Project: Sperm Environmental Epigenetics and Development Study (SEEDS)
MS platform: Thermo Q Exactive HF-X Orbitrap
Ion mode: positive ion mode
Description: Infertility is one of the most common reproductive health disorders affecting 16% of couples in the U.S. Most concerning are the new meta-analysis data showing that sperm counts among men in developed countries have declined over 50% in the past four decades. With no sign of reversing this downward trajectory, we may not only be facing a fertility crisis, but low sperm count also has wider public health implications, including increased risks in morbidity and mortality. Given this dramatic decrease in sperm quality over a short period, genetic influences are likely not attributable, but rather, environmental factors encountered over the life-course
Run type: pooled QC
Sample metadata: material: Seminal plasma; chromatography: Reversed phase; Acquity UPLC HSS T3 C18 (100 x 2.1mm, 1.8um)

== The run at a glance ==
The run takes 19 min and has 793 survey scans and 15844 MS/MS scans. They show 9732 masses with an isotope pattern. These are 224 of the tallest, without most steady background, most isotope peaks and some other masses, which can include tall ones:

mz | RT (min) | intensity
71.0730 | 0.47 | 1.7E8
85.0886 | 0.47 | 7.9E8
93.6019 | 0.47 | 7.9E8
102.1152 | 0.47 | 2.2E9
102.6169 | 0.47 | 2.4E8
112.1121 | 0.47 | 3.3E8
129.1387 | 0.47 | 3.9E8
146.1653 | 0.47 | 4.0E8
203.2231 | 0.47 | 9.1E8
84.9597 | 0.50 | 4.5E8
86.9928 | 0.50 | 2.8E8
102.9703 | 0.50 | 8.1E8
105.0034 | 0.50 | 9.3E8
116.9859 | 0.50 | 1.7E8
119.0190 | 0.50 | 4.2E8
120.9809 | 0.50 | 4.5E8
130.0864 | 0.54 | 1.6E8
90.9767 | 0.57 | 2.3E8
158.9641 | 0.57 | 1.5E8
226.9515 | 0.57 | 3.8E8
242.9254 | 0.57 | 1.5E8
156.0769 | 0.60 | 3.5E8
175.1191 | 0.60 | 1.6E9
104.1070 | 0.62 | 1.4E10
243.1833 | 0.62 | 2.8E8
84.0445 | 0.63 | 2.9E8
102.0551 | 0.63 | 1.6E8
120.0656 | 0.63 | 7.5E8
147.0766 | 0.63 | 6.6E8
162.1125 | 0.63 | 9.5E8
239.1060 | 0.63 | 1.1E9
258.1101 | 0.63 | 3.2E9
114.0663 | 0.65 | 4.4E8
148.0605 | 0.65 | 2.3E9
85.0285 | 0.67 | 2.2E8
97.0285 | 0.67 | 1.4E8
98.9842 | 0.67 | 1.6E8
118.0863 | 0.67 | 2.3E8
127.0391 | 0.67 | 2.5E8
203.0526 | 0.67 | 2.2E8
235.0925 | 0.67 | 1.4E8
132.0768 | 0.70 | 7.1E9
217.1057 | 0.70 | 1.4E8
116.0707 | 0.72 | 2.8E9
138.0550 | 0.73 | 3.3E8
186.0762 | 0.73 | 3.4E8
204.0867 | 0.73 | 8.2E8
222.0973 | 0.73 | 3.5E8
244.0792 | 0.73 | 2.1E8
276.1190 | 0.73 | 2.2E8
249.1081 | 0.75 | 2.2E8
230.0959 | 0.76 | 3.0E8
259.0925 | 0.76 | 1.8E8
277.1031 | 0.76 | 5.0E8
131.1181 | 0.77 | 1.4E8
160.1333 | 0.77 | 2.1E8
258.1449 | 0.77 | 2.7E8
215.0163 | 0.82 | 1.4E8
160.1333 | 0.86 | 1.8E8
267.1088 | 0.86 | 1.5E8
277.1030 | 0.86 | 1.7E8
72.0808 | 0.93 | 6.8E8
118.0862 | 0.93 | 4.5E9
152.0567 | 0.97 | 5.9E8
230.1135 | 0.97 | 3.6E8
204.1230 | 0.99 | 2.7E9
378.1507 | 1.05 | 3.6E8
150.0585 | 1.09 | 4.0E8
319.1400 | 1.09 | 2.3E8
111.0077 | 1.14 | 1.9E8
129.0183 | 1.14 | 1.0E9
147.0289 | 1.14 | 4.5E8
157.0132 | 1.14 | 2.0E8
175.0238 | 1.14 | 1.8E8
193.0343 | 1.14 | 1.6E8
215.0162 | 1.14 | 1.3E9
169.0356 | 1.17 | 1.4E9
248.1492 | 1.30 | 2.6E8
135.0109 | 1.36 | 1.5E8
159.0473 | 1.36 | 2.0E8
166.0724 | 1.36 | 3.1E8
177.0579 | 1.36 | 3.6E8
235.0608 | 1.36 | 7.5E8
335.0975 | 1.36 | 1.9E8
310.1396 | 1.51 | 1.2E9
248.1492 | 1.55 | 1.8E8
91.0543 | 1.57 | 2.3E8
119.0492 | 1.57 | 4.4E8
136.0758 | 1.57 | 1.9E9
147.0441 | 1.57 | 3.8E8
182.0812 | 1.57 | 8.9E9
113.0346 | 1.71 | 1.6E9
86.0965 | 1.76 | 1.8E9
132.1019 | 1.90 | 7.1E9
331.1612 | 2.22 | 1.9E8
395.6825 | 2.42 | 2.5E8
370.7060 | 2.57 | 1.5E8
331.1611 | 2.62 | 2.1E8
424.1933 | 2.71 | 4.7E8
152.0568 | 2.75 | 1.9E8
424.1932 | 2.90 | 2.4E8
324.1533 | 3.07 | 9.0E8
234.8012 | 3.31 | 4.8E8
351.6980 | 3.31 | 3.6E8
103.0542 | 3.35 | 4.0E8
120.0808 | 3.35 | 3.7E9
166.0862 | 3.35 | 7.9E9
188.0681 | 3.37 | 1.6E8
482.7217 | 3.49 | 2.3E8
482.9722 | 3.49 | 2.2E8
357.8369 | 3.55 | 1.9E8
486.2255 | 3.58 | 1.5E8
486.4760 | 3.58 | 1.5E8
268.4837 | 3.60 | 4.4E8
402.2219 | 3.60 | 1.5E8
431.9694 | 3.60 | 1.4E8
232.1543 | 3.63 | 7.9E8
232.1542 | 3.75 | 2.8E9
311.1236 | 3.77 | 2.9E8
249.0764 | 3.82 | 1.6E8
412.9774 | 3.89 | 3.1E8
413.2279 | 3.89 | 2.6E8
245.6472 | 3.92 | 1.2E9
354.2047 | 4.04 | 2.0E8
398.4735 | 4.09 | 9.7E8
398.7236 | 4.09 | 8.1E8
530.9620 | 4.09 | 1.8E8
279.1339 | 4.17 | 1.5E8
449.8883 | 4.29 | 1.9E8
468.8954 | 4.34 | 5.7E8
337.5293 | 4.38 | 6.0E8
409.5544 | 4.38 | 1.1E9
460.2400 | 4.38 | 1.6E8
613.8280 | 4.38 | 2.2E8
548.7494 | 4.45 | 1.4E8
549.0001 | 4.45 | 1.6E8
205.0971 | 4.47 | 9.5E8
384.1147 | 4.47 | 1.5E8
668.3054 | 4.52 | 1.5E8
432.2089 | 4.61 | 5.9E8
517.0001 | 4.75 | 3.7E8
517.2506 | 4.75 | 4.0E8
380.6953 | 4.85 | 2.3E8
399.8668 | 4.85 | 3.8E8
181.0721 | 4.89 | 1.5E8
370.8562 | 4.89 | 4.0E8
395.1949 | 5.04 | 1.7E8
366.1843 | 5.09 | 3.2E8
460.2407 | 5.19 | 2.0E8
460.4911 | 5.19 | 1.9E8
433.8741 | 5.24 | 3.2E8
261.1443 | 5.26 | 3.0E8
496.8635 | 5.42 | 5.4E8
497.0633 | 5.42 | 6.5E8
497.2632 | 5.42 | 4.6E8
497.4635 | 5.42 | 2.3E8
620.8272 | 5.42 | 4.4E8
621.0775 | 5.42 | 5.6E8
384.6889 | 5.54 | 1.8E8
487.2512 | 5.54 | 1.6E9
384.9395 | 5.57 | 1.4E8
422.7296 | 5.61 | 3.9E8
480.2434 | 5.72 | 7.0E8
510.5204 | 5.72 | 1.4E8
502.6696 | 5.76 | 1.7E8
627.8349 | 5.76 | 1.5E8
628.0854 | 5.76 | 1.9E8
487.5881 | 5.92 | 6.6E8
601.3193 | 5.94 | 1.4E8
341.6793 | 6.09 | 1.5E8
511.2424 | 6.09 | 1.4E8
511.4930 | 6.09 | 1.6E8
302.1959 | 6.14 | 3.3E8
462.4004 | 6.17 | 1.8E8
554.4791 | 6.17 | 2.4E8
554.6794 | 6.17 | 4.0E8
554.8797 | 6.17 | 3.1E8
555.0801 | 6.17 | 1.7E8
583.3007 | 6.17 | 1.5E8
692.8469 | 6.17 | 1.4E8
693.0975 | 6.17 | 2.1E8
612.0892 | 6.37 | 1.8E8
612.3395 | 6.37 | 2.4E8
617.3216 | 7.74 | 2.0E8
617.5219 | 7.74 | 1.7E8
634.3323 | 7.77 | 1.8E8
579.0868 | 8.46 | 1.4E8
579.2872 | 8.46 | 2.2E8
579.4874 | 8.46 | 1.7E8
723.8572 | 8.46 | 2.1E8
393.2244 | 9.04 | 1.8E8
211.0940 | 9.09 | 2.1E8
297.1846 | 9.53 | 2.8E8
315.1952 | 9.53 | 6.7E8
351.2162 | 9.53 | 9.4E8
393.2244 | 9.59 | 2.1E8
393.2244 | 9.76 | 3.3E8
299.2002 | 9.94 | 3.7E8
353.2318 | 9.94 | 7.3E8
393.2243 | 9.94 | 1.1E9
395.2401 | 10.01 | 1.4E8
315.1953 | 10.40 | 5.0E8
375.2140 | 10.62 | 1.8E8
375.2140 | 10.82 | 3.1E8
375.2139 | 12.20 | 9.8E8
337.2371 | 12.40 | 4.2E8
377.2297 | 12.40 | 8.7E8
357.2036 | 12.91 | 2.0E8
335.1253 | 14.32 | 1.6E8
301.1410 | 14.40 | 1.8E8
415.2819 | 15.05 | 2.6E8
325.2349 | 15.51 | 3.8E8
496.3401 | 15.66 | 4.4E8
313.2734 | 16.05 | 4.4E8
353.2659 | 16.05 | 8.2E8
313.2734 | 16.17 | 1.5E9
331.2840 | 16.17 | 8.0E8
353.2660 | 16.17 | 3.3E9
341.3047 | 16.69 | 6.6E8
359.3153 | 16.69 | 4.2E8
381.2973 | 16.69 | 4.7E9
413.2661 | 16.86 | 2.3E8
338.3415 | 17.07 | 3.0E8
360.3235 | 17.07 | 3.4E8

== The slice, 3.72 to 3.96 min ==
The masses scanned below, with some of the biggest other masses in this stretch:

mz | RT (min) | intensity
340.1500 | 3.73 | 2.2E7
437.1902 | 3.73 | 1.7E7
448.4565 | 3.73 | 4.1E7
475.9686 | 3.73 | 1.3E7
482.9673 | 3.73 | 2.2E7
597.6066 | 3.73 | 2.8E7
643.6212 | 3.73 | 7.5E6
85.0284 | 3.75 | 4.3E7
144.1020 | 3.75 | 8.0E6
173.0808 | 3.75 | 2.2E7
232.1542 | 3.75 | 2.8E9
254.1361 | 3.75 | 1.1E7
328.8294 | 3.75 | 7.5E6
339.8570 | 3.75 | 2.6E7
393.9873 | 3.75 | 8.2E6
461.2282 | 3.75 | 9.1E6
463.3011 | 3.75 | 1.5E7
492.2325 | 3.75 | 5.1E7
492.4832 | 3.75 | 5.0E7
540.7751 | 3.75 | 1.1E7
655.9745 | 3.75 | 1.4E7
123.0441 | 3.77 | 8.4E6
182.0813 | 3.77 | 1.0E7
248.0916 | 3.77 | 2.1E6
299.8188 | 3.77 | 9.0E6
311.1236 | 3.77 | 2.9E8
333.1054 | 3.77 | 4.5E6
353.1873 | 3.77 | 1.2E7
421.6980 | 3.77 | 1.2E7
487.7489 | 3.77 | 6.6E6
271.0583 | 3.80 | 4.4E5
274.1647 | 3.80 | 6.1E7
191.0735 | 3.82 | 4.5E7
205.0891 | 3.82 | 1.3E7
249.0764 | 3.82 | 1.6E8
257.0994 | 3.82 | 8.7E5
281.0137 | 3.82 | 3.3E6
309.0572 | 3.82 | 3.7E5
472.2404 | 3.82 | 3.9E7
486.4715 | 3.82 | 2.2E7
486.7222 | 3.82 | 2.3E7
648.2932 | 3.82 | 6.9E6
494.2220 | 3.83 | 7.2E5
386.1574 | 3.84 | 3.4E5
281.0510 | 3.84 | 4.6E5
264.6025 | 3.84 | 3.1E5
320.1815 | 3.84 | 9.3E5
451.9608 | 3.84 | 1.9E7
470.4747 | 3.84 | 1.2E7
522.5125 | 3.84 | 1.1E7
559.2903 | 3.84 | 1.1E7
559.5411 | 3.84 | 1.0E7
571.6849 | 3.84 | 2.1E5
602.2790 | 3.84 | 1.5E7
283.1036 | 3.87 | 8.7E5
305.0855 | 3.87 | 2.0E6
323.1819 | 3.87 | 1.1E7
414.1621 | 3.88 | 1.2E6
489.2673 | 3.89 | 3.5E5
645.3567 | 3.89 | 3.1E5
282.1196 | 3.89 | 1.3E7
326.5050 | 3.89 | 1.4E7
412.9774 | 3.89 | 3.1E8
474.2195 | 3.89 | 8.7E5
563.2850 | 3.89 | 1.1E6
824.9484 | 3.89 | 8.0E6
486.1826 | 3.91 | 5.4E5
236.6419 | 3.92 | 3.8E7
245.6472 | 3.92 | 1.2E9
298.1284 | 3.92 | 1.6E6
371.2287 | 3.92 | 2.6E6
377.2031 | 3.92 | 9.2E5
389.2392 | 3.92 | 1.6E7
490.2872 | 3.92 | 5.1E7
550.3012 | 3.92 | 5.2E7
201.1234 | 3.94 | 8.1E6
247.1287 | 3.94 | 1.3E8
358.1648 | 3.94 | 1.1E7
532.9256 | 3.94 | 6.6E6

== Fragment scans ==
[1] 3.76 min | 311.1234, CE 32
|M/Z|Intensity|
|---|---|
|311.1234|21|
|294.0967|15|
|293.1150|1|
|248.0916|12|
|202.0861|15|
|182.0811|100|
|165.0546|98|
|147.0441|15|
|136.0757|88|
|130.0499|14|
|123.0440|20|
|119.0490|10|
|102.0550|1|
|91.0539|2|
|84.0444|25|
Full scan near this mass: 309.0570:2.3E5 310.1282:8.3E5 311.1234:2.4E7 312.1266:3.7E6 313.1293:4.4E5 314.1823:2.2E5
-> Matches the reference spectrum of Glutamyltyrosine. Formula C14H18N2O6, ion [M+H]+, structure O=C(CCC(N)C(=O)O)NC(Cc1ccc(O)cc1)C(=O)O.
Peaks:
311.1234 = C14H19N2O6+ precursor
294.0967 = C14H16NO6+ (loss of NH3)
248.0916 = C13H14NO4+ (loss of CH5NO2)
202.0861 = C12H12NO2+
182.0811 = C9H12NO3+
165.0546 = C9H9O3+
147.0441 = C9H7O2+
136.0757 = C8H10NO+ tyrosine immonium
130.0499 = C5H8NO3+
123.0440 = C7H7O2+
119.0490 = C8H7O+
102.0550 = C4H8NO2+
84.0444 = C4H6NO+

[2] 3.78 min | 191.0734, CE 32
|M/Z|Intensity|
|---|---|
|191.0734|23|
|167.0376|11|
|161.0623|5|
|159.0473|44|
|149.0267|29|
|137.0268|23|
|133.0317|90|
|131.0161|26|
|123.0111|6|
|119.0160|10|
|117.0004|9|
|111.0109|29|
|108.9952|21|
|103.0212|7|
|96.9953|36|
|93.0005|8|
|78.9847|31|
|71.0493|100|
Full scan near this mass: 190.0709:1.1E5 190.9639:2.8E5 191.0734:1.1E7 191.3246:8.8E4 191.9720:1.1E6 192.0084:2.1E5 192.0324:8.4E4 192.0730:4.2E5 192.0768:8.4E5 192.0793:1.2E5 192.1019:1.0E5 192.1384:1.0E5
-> The ion is best explained as C8H15O3S+.
Peaks:
191.0734 = C8H15O3S+ precursor
161.0623 = C7H13O2S+ (loss of CH2O)
159.0473 = C7H11O2S+ (loss of CH4O)
149.0267 = C5H9O3S+ (loss of C3H6)
137.0268 = C4H9O3S+ (loss of C4H6)
133.0317 = C5H9O2S+ (loss of C3H6O)
131.0161 = C5H7O2S+ (loss of C3H8O)
123.0111 = C3H7O3S+ (loss of C5H8)
119.0160 = C4H7O2S+ (loss of C4H8O)
117.0004 = C4H5O2S+ (loss of C4H10O)
111.0109 = C2H7O3S+ (loss of C6H8)
108.9952 = C2H5O3S+ (loss of C6H10)
103.0212 = C4H7OS+ (loss of C4H8O2)
96.9953 = CH5O3S+ (loss of C7H10)
93.0005 = C2H5O2S+ (loss of C6H10O)
78.9847 = CH3O2S+
71.0493 = C4H7O+

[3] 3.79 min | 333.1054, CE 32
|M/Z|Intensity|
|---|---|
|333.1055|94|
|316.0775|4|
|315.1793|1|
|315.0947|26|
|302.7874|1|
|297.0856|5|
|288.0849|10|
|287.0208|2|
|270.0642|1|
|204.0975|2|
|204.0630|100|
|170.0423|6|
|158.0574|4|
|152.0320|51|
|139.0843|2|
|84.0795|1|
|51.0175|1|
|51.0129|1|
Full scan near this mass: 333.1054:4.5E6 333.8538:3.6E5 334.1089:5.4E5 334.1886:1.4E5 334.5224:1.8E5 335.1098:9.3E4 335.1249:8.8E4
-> Appears at about the same time as scan 1, and together they fit one molecule, C14H18N2O6, as [M+H]+ there and [M+Na]+ here. [M+Na]+ of C14H18N2O6; a weak lead is Glutamyltyrosine, NC(CCC(=O)NC(Cc1ccc(O)cc1)C(=O)O)C(=O)O or something close to it. (p = 0.66).
Peaks:
333.1055 = C14H18N2NaO6+ precursor
315.0947 = C14H16N2NaO5+ (loss of H2O)
288.0849 = C13H15NNaO5+ (loss of CH3NO)
204.0630 = C9H11NNaO3+
170.0423 = C5H9NNaO4+
158.0574 = C8H9NNaO+
152.0320 = C5H7NNaO3+
Candidates for C14H18N2O6 [M+Na]+, with the chance of each:
Glutamyltyrosine, NC(CCC(=O)NC(Cc1ccc(O)cc1)C(=O)O)C(=O)O, p=13%
NC(CCC(=O)OC(=O)C(N)Cc1ccc(O)cc1)C(=O)O, p=6%
other, p=81%

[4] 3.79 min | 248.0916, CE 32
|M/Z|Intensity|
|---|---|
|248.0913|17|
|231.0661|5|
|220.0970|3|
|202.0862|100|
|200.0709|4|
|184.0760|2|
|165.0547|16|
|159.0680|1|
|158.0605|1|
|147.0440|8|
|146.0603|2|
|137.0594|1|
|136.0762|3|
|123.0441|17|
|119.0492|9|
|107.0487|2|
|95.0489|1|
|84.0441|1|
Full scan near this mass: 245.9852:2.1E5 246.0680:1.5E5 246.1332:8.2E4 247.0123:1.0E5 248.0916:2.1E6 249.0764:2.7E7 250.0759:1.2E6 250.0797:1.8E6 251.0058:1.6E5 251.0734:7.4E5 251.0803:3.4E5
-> Comes out with scan 1, which has this ion among its fragments, so it may be a piece formed before the scan. Without that clue: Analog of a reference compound (O=C(O)C(Cc1ccc(O)cc1)Nc1ccc(O)cc1); mass difference -26.0157, -C2H2. That gives C13H13NO4 ([M+H]+). Likely change: C2H2 fewer. The link is tentative.
Peaks:
248.0913 = C13H14NO4+ precursor
202.0862 = C12H12NO2+ (loss of CH2O2)
165.0547 = C9H9O3+ (loss of C4H5NO)
147.0440 = C9H7O2+
137.0594 = C8H9O2+
123.0441 = C7H7O2+
119.0492 = C8H7O+
95.0489 = C6H7O+
84.0441 = C4H6NO+

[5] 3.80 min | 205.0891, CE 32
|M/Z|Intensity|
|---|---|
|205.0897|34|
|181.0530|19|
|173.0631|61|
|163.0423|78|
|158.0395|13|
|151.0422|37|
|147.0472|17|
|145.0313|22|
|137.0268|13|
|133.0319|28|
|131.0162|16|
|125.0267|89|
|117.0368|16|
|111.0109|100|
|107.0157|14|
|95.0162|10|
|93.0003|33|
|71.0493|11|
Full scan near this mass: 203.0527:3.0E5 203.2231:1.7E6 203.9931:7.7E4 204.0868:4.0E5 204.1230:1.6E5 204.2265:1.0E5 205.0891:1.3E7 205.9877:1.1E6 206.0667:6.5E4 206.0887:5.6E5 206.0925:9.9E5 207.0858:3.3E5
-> Precursor ion composition C9H17O3S+; no structure assigned.
Peaks:
205.0897 = C9H17O3S+ precursor
173.0631 = C8H13O2S+ (loss of CH4O)
163.0423 = C6H11O3S+ (loss of C3H6)
151.0422 = C5H11O3S+ (loss of C4H6)
147.0472 = C6H11O2S+ (loss of C3H6O)
145.0313 = C6H9O2S+ (loss of C3H8O)
137.0268 = C4H9O3S+ (loss of C5H8)
133.0319 = C5H9O2S+ (loss of C4H8O)
131.0162 = C5H7O2S+ (loss of C4H10O)
125.0267 = C3H9O3S+ (loss of C6H8)
117.0368 = C5H9OS+ (loss of C4H8O2)
111.0109 = C2H7O3S+ (loss of C7H10)
107.0157 = C3H7O2S+ (loss of C6H10O)
95.0162 = C2H7O2S+
93.0003 = C2H5O2S+
71.0493 = C4H7O+

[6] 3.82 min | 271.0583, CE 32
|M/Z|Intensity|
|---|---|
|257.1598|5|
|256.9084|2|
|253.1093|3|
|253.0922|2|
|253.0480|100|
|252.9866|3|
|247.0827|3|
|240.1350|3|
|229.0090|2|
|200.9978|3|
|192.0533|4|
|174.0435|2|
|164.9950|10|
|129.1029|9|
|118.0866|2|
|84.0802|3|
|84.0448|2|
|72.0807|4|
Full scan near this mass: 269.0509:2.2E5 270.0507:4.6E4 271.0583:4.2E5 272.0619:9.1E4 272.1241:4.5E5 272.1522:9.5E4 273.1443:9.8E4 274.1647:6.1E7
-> Neutral losses: H2O to 253.0480. Small ions: 129.1029 C6H13N2O+.

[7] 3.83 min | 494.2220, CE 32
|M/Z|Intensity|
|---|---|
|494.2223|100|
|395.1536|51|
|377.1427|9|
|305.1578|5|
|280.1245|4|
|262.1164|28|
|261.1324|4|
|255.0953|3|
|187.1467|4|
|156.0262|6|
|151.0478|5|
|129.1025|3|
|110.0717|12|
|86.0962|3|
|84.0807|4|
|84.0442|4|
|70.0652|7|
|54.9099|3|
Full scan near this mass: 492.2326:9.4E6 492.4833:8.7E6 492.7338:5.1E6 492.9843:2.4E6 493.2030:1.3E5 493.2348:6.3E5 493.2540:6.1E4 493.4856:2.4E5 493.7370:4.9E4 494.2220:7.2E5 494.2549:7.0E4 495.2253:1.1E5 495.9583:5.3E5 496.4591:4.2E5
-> Likely formula C20H33N5O8 ([M+Na]+, ion C20H33N5NaO8+). (p = 0.99).
Peaks:
494.2223 = C20H33N5NaO8+ precursor
395.1536 = C15H24N4NaO7+ (loss of C5H9NO)
377.1427 = C15H22N4NaO6+
280.1245 = C8H18N5O6+
262.1164 = C11H17N3NaO3+
261.1324 = C11H18N4NaO2+
255.0953 = C9H16N2NaO5+
151.0478 = C5H8N2NaO2+
129.1025 = C6H13N2O+
110.0717 = C5H8N3+
86.0962 = C5H12N+
84.0807 = C5H10N+
84.0442 = C4H6NO+
70.0652 = C4H8N+
Candidates for C20H33N5O8 [M+Na]+, with the chance of each:
CC(C)C(NC(=O)C(CC(=O)O)NC(=O)C(CCCCN)NC(=O)C1CCC(=O)N1)C(=O)O (in silico), p=13%
other, p=87%

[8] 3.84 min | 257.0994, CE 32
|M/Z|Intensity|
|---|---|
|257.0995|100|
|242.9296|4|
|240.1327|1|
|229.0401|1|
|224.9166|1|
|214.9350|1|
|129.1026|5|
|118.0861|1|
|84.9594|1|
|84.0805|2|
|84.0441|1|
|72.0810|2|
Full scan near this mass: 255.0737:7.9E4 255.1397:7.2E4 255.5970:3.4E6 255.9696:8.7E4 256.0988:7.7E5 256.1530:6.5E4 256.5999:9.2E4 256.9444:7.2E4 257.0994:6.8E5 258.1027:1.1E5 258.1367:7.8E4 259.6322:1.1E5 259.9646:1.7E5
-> Small ions: 118.0861 C5H12NO2+, 84.0805 C5H10N+, 84.0441 C4H6NO+, 72.0810 C4H10N+.

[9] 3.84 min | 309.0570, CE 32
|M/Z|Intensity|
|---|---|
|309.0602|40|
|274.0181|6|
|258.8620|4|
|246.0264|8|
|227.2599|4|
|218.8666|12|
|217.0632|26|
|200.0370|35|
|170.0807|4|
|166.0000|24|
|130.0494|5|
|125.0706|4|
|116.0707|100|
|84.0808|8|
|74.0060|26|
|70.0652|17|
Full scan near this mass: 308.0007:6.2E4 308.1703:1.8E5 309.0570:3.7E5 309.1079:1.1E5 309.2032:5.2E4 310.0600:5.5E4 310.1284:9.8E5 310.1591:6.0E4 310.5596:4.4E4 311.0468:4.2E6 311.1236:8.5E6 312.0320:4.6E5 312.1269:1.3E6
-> Likely formula C10H16N2O5S2 ([M+H]+, ion C10H17N2O5S2+). (p = 0.99). Likely class: Carboxylic acids and derivatives.
Peaks:
309.0602 = C10H17N2O5S2+ precursor
246.0264 = C9H12NO3S2+ (loss of CH5NO2)
200.0370 = C8H10NO3S+
166.0000 = C4H8NO2S2+
130.0494 = C5H8NO3+
116.0707 = C5H10NO2+
84.0808 = C5H10N+
74.0060 = C2H4NS+
70.0652 = C4H8N+
Candidates for C10H16N2O5S2 [M+H]+, with the chance of each:
NC(CSSCC(=O)O)C(=O)N1CCCC1C(=O)O (in silico), p=22%
other, p=78%

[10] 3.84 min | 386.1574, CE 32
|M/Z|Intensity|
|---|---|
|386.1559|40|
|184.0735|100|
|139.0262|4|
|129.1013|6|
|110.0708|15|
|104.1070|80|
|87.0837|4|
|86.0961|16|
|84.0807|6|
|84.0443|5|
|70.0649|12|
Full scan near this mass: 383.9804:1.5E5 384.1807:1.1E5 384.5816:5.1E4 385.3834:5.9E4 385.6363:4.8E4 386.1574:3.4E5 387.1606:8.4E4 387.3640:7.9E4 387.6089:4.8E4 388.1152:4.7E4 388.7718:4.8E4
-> A weak lead: LPC 6:1;O2, C14H28NO9P, [M+H]+. (p = 0.57).
Peaks:
386.1559 = C14H29NO9P+ precursor
184.0735 = C5H15NO4P+
104.1070 = C5H14NO+
86.0961 = C5H12N+
84.0807 = C5H10N+
84.0443 = C4H6NO+
70.0649 = C4H8N+

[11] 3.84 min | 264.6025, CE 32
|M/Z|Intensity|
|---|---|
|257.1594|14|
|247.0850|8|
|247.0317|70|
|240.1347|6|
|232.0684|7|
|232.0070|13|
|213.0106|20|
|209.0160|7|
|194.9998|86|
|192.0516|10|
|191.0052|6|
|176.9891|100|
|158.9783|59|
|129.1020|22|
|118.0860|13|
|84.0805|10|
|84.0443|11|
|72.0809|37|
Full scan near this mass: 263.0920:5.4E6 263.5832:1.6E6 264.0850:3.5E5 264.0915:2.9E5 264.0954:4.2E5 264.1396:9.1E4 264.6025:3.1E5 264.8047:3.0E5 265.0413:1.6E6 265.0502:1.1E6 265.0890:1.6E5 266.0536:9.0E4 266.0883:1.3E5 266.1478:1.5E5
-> No annotation. The spectrum may be mixed.

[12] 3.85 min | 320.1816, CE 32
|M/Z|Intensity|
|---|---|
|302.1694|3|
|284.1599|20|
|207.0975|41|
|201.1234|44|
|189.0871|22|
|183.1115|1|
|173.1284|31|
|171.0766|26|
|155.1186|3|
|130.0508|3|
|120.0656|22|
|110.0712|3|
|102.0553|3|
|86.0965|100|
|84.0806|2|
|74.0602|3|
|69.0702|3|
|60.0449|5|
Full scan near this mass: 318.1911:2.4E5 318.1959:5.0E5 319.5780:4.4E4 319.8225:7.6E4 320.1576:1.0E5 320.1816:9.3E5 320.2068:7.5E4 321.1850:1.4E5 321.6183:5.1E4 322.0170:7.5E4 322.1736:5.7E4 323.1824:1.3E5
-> Likely formula C13H25N3O6 ([M+H]+, ion C13H26N3O6+). (p = 0.99).
Peaks:
284.1599 = C13H22N3O4+ (loss of 2 H2O)
207.0975 = C7H15N2O5+
201.1234 = C9H17N2O3+
189.0871 = C7H13N2O4+
173.1284 = C8H17N2O2+
171.0766 = C7H11N2O3+
120.0656 = C4H10NO3+
86.0965 = C5H12N+
60.0449 = C2H6NO+
Candidates for C13H25N3O6 [M+H]+, with the chance of each:
Leu-Ser-Thr, CC(C)CC(N)C(=O)NC(CO)C(=O)NC(C(=O)O)C(C)O, p=21%
Ile-Ser-Thr, CCC(C)C(N)C(=O)NC(CO)C(=O)NC(C(=O)O)C(C)O, p=4%
other, p=75%

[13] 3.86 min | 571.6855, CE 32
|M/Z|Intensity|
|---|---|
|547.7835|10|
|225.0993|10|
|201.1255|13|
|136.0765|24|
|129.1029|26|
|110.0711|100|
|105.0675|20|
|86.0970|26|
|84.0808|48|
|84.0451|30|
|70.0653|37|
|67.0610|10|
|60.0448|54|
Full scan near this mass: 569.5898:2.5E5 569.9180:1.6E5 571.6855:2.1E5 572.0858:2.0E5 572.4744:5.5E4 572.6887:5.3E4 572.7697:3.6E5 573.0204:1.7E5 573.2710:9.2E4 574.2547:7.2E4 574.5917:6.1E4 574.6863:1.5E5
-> Small ions: 129.1029 C6H13N2O+, 110.0711 C5H8N3+, 86.0970 C5H12N+, 84.0808 C5H10N+, 70.0653 C4H8N+, 60.0448 C2H6NO+.

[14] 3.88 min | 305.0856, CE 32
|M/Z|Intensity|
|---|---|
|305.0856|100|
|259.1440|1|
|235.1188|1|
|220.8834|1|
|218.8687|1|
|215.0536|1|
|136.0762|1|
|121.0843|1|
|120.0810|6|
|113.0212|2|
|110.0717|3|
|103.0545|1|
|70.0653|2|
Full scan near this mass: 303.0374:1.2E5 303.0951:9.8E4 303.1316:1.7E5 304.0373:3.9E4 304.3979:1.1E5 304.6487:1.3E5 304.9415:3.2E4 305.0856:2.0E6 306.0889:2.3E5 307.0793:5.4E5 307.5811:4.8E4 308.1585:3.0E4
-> Likely formula C11H14N4O5 ([M+Na]+, ion C11H14N4NaO5+). This ion alone may not settle the call. (p = 0.84).
Peaks:
305.0856 = C11H14N4NaO5+ precursor
215.0536 = C8H8N4NaO2+ (loss of C3H6O3)
136.0762 = C8H10NO+
120.0810 = C8H10N+
113.0212 = C3H6NaO3+
110.0717 = C5H8N3+
103.0545 = C8H7+
70.0653 = C4H8N+

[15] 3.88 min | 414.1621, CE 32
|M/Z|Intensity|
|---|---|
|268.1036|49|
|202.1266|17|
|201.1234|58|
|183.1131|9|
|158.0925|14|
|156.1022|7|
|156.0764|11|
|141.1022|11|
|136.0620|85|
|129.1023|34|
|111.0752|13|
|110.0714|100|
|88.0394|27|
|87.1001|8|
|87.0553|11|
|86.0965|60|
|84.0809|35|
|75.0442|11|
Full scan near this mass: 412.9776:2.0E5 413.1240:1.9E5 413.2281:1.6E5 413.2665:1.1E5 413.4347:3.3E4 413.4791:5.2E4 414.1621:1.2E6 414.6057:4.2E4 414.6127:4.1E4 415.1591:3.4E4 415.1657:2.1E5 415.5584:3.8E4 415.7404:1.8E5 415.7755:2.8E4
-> Neutral losses: C6H10O4 to 268.1036. Candidate ion formulas, none certain: C16H24N5O8+ 0.55. The first would be C16H23N5O8 as [M+H]+. Under C16H24N5O8+: fragment formulas: 201.1234 C9H17N2O3+, 183.1131 C9H15N2O2+, 158.0925 C6H12N3O2+, 156.1022 C8H14NO2+, 156.0764 C6H10N3O2+, 141.1022 C7H13N2O+, 136.0620 C5H6N5+, 129.1023 C6H13N2O+, 110.0714 C5H8N3+, 88.0394 C3H6NO2+, 87.0553 C3H7N2O+, 86.0965 C5H12N+, 84.0809 C5H10N+, 75.0442 C3H7O2+.

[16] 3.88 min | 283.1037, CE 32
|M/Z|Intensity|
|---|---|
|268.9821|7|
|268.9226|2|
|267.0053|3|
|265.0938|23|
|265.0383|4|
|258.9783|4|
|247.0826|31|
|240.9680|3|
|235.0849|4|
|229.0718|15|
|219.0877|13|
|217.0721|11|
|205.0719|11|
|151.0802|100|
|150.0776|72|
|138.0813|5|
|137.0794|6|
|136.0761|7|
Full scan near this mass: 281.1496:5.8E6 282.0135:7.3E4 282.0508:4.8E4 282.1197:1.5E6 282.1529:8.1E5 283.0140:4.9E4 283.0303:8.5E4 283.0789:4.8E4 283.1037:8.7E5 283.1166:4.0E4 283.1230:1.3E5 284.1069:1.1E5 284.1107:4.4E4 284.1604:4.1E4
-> Appears at about the same time as scan 14, and together they fit one molecule, C11H14N4O5, as [M+Na]+ there and [M+H]+ here. The ion is then C11H15N4O5+.

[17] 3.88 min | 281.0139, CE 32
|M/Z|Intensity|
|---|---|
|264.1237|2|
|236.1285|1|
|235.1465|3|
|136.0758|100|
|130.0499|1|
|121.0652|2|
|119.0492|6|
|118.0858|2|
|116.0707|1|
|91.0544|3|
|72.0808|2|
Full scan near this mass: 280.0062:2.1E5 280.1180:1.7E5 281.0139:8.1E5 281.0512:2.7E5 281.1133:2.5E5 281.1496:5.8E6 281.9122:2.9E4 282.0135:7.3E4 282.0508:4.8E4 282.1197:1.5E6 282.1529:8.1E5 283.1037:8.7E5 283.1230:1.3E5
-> Likely inorganic or metal-containing ion. A better scan would help confirm this. (p = 0.78) The spectrum may be mixed.

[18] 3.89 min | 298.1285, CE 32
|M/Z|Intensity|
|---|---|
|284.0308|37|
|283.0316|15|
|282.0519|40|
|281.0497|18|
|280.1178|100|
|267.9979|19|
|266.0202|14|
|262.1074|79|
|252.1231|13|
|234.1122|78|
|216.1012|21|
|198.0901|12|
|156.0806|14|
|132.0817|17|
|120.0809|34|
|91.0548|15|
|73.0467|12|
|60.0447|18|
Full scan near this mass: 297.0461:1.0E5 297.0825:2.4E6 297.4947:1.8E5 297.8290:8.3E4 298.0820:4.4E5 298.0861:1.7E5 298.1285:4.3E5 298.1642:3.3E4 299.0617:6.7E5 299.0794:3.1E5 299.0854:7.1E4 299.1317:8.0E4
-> Best ion formula, uncertain: C14H20NO6+. (p = 0.74) The spectrum may be mixed.
Peaks:
280.1178 = C14H18NO5+ (loss of H2O)
262.1074 = C14H16NO4+ (loss of 2 H2O)
252.1231 = C13H18NO4+ (loss of CH2O2)
234.1122 = C13H16NO3+ (loss of CH2O2 + H2O)
216.1012 = C13H14NO2+
156.0806 = C11H10N+
132.0817 = C9H10N+
120.0809 = C8H10N+
91.0548 = C7H7+
60.0447 = C2H6NO+

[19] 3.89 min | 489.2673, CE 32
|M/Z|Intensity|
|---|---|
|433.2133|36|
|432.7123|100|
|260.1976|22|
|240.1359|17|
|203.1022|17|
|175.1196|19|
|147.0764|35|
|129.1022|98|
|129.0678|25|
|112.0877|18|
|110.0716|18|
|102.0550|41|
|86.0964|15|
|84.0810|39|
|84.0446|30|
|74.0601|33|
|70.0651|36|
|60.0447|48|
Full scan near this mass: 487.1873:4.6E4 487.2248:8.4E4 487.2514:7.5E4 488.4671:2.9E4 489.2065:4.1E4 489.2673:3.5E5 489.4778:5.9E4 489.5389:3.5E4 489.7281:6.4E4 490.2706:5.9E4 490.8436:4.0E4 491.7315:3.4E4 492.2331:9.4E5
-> Likely formula C20H36N6O8 ([M+H]+, ion C20H37N6O8+). A better scan would help confirm this. (p = 0.93).
Peaks:
260.1976 = C12H26N3O3+
240.1359 = C13H20O4+•
203.1022 = C8H15N2O4+
175.1196 = C6H15N4O2+
147.0764 = C5H11N2O3+
129.1022 = C6H13N2O+
112.0877 = C5H10N3+
110.0716 = C5H8N3+
102.0550 = C4H8NO2+
86.0964 = C5H12N+
84.0810 = C5H10N+
84.0446 = C4H6NO+
74.0601 = C3H8NO+
70.0651 = C4H8N+
60.0447 = C2H6NO+
Candidates for C20H36N6O8 [M+H]+, with the chance of each:
CC(C)C(NC(=O)C(CC(=O)O)NC(=O)C(CCCCN)NC(=O)C(N)CCC(N)=O)C(=O)O (in silico), p=16%
other, p=84%

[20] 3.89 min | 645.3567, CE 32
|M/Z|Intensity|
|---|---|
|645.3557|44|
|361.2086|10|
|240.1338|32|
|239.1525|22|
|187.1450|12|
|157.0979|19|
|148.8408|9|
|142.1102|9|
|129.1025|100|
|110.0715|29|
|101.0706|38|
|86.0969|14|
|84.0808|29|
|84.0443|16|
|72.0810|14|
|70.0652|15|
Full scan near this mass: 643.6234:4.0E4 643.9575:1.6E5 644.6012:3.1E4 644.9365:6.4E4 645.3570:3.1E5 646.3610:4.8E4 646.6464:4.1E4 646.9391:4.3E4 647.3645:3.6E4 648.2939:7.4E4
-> Small ions: 129.1025 C6H13N2O+, 110.0715 C5H8N3+, 101.0706 C4H9N2O+, 86.0969 C5H12N+, 84.0808 C5H10N+, 84.0443 C4H6NO+, 72.0810 C4H10N+, 70.0652 C4H8N+.

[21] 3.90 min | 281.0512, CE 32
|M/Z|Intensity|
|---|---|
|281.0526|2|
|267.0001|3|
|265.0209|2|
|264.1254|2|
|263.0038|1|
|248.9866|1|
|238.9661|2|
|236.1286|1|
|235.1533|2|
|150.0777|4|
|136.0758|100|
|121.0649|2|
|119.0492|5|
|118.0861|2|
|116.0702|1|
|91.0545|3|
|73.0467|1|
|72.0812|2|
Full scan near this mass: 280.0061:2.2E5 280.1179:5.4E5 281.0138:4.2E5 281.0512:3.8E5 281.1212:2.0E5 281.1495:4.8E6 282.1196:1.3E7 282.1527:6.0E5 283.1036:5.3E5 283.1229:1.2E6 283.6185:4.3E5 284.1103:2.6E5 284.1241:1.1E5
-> Best ion formula, uncertain: C13H14ClN2OS+. (p = 0.51) The spectrum may be mixed.
Peaks:
281.0526 = C13H14ClN2OS+ precursor
136.0758 = C8H10NO+
119.0492 = C8H7O+

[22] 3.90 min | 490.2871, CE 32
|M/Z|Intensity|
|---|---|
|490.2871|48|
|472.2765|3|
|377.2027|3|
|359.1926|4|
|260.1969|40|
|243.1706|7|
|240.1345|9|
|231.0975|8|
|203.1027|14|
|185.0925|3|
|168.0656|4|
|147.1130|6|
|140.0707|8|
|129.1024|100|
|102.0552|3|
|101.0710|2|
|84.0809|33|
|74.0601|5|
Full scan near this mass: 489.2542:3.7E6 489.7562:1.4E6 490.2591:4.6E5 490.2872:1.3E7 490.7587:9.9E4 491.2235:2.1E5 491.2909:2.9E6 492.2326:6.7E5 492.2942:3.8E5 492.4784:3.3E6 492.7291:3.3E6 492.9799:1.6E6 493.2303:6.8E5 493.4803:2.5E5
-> Likely formula C21H39N5O8 ([M+H]+, ion C21H40N5O8+). (p = 1.00).
Peaks:
490.2871 = C21H40N5O8+ precursor
359.1926 = C15H27N4O6+
260.1969 = C12H26N3O3+
243.1706 = C12H23N2O3+
240.1345 = C11H18N3O3+
231.0975 = C9H15N2O5+
203.1027 = C8H15N2O4+
168.0656 = C8H10NO3+
147.1130 = C6H15N2O2+
140.0707 = C7H10NO2+
129.1024 = C6H13N2O+
84.0809 = C5H10N+
74.0601 = C3H8NO+
Candidates for C21H39N5O8 [M+H]+, with the chance of each:
CC(C)CC(NC(=O)C(CCCCN)NC(=O)C(CCC(=O)O)NC(=O)C(N)C(C)O)C(=O)O (in silico), p=10%
CCC(C)C(NC(=O)C(CCCCN)NC(=O)C(CCC(=O)O)NC(=O)C(N)C(C)O)C(=O)O (in silico), p=3%
other, p=87%

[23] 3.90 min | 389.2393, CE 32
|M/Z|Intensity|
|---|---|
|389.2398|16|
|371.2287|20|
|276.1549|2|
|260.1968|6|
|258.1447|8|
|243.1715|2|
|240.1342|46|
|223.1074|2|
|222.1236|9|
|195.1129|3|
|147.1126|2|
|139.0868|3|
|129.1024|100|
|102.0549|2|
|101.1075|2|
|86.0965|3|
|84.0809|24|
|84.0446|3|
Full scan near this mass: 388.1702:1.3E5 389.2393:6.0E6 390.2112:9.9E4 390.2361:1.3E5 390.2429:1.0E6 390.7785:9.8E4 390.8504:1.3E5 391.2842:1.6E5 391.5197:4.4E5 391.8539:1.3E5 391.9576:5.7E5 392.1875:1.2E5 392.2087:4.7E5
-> [M+H]+ of C17H32N4O6; a weak lead is Glu-Lys-Leu, CC(C)CC(NC(=O)C(CCCCN)NC(=O)C(N)CCC(=O)O)C(=O)O or something close to it. (p = 0.51).
Peaks:
389.2398 = C17H33N4O6+ precursor
371.2287 = C17H31N4O5+ (loss of H2O)
260.1968 = C12H26N3O3+
258.1447 = C11H20N3O4+
240.1342 = C11H18N3O3+
129.1024 = C6H13N2O+
84.0809 = C5H10N+
Candidates for C17H32N4O6 [M+H]+, with the chance of each:
Glu-Lys-Leu, CC(C)CC(NC(=O)C(CCCCN)NC(=O)C(N)CCC(=O)O)C(=O)O, p=9%
Glu-Lys-Ile, CCC(C)C(NC(=O)C(CCCCN)NC(=O)C(N)CCC(=O)O)C(=O)O, p=5%
other, p=86%

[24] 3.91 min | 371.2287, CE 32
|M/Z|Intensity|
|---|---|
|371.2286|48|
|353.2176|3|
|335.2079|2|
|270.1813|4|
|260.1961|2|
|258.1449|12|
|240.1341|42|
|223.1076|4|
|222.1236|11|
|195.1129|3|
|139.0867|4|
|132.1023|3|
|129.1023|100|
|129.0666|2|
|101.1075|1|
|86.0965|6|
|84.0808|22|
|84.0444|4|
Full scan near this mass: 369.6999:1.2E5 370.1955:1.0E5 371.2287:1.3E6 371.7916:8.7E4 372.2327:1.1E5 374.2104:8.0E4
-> Appears at about the same time as scan 23, and the two masses fit one molecule, C17H32N4O6, as [M+H]+ there and [M+H-H2O]+ here. The ion is then C17H31N4O5+.
Peaks:
371.2286 = C17H31N4O5+ precursor
258.1449 = C11H20N3O4+
240.1341 = C11H18N3O3+
223.1076 = C11H15N2O3+
222.1236 = C11H16N3O2+
139.0867 = C7H11N2O+
129.1023 = C6H13N2O+
86.0965 = C5H12N+
84.0808 = C5H10N+

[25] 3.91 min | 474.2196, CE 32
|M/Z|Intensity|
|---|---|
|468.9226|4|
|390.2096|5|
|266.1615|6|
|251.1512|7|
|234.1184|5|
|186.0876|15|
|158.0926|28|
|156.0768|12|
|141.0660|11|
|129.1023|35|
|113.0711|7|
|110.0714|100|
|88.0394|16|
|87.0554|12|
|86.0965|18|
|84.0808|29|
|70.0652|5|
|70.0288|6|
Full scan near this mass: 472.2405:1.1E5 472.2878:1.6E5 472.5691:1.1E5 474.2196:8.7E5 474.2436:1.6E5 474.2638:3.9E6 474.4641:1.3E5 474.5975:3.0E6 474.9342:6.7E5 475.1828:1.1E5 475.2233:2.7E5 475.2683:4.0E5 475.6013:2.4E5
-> Candidate ion formulas, none certain: C19H32N5O9+ 0.54. The first would be C19H31N5O9 as [M+H]+. Under C19H32N5O9+: peaks explained: 266.1615 C12H20N5O2+, 251.1512 C12H19N4O2+, 186.0876 C7H12N3O3+, 158.0926 C6H12N3O2+, 156.0768 C6H10N3O2+, 141.0660 C6H9N2O2+, 129.1023 C6H13N2O+, 113.0711 C5H9N2O+, 110.0714 C5H8N3+, 88.0394 C3H6NO2+, 87.0554 C3H7N2O+, 86.0965 C5H12N+, 84.0808 C5H10N+, 70.0652 C4H8N+, 70.0288 C3H4NO+. The spectrum may be mixed.

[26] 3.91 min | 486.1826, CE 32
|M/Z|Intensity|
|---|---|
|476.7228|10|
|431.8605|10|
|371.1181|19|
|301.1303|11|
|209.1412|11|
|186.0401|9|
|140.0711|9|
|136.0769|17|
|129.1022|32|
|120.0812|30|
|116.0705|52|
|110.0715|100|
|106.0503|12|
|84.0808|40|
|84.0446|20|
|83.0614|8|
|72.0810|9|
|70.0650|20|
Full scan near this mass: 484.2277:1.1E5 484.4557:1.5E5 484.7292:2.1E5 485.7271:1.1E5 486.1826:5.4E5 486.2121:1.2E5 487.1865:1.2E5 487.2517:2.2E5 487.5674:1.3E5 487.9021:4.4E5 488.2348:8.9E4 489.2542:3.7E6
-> Small ions: 140.0711 C7H10NO2+, 129.1022 C6H13N2O+, 120.0812 C8H10N+, 116.0705 C5H10NO2+, 110.0715 C5H8N3+, 106.0503 C3H8NO3+, 84.0808 C5H10N+, 84.0446 C4H6NO+, 72.0810 C4H10N+, 70.0650 C4H8N+.

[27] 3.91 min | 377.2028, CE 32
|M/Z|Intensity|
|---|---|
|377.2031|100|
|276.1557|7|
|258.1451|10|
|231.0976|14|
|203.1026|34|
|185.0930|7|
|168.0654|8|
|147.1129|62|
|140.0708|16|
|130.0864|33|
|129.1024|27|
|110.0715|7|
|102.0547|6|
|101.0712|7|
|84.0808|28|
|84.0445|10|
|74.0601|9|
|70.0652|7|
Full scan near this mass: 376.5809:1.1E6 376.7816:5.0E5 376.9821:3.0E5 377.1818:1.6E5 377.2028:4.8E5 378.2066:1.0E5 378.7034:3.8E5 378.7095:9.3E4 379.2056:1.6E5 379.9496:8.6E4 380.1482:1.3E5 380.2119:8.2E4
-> [M+H]+ of C15H28N4O7; a weak lead is TEK, CC(O)C(N)C(=O)NC(CCC(=O)O)C(=O)NC(CCCCN)C(=O)O or something close to it. (p = 0.52) The spectrum may be mixed.
Peaks:
377.2031 = C15H29N4O7+ precursor
276.1557 = C11H22N3O5+
258.1451 = C11H20N3O4+
231.0976 = C9H15N2O5+
203.1026 = C8H15N2O4+
185.0930 = C8H13N2O3+
168.0654 = C8H10NO3+
147.1129 = C6H15N2O2+
140.0708 = C7H10NO2+
130.0864 = C6H12NO2+
129.1024 = C6H13N2O+
110.0715 = C5H8N3+
102.0547 = C4H8NO2+
101.0712 = C4H9N2O+
84.0808 = C5H10N+
84.0445 = C4H6NO+
74.0601 = C3H8NO+
70.0652 = C4H8N+
Candidates for C15H28N4O7 [M+H]+, with the chance of each:
TEK, CC(O)C(N)C(=O)NC(CCC(=O)O)C(=O)NC(CCCCN)C(=O)O, p=31%
other, p=69%

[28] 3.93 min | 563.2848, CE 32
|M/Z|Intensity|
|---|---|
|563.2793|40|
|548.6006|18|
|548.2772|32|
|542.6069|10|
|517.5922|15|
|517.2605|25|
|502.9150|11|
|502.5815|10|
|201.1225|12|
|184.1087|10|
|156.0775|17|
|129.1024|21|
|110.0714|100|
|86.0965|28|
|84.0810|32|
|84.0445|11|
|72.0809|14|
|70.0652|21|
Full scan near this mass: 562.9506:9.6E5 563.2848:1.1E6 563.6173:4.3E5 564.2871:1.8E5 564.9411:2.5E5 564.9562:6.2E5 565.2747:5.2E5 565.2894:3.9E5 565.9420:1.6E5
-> Small ions: 129.1024 C6H13N2O+, 110.0714 C5H8N3+, 86.0965 C5H12N+, 84.0810 C5H10N+, 84.0445 C4H6NO+, 72.0809 C4H10N+, 70.0652 C4H8N+. The spectrum may be mixed.

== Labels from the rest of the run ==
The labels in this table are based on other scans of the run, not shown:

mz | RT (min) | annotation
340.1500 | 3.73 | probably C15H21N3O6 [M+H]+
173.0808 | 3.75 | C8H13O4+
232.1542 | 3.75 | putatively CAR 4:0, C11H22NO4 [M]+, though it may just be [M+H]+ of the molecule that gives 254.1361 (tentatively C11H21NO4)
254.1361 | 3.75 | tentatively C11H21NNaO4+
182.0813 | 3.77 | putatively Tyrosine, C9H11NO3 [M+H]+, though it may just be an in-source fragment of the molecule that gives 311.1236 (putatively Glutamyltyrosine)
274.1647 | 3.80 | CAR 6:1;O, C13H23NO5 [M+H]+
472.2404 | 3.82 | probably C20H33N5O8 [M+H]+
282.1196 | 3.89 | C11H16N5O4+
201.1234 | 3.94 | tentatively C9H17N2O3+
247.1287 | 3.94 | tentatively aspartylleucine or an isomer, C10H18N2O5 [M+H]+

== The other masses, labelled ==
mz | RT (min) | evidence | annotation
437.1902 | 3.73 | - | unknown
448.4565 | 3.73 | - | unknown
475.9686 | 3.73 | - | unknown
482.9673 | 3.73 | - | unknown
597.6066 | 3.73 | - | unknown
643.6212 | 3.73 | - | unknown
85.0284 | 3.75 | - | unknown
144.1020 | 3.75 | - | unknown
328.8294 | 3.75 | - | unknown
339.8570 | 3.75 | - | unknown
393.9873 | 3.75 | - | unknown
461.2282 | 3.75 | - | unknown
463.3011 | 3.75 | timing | probably [2M+H]+ of the molecule that gives 254.1361 (tentatively C11H21NO4)
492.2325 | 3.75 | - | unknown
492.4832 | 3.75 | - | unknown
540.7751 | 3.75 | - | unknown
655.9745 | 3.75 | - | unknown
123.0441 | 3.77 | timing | probably an in-source fragment of the molecule that gives 311.1236 (putatively Glutamyltyrosine)
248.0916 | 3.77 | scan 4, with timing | C13H14NO4+, probably an in-source fragment of the molecule that gives 311.1236 (putatively Glutamyltyrosine)
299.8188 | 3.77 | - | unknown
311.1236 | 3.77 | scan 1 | putatively Glutamyltyrosine, C14H18N2O6 [M+H]+
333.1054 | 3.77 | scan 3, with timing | probably [M+Na]+ of the molecule that gives 311.1236 (putatively Glutamyltyrosine)
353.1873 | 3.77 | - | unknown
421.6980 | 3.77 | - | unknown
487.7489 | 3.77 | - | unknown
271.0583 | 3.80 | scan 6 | unknown
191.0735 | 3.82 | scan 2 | C8H15O3S+
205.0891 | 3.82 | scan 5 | C9H17O3S+
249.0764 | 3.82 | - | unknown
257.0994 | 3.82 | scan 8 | unknown
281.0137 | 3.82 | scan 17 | probably an inorganic or metal-containing ion
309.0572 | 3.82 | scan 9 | probably C10H16N2O5S2 [M+H]+
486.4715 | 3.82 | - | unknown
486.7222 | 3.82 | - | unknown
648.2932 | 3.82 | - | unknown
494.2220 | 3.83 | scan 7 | probably C20H33N5O8 [M+Na]+
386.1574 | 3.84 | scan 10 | tentatively LPC 6:1;O2, C14H28NO9P [M+H]+
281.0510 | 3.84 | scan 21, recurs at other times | tentatively C13H14ClN2OS+ (the spectrum may be mixed) (perhaps background, or a peak's tail)
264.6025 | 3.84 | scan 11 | unknown
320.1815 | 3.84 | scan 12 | probably C13H25N3O6 [M+H]+
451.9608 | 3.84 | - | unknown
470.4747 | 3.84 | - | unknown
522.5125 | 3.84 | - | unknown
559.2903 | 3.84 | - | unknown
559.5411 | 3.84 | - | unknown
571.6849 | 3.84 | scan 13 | unknown
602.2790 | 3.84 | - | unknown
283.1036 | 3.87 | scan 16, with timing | probably [M+H]+ of the molecule that gives 305.0855 (C11H14N4O5)
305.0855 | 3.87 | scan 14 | probably C11H14N4O5 [M+Na]+
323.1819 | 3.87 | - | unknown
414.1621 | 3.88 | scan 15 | unknown
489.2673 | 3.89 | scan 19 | probably C20H36N6O8 [M+H]+
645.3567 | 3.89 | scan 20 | unknown
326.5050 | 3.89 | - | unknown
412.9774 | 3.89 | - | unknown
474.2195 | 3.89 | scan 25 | unknown
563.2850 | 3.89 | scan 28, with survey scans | probably an isotope peak of 562.9502
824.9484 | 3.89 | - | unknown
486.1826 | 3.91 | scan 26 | unknown
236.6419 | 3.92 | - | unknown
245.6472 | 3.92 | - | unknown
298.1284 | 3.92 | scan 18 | tentatively C14H20NO6+ (the spectrum may be mixed)
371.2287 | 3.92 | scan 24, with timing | probably [M+H-H2O]+ of the molecule that gives 389.2392 (tentatively Glu-Lys-Leu or an isomer)
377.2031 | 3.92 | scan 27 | tentatively TEK or an isomer, C15H28N4O7 [M+H]+ (the spectrum may be mixed)
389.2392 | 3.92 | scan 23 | tentatively Glu-Lys-Leu or an isomer, C17H32N4O6 [M+H]+
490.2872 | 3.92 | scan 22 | probably C21H39N5O8 [M+H]+
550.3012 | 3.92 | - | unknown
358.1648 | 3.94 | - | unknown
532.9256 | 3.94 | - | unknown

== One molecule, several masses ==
- At 3.75 min, 2 masses probably come from one molecule, C11H21NO4: 254.1361 [M+Na]+ and 463.3011 [2M+H]+.
- At 3.77 min, 4 masses probably come from one molecule, putatively Glutamyltyrosine (C14H18N2O6): 311.1236 [M+H]+, 333.1054 [M+Na]+, 123.0441 fragment and 248.0916 fragment.
- At 3.87 min, 2 masses probably come from one molecule, C11H14N4O5: 305.0855 [M+Na]+ and 283.1036 [M+H]+.
- At 3.92 min, 2 masses probably come from one molecule, tentatively Glu-Lys-Leu or an isomer (C17H32N4O6): 389.2392 [M+H]+ and 371.2287 [M+H-H2O]+.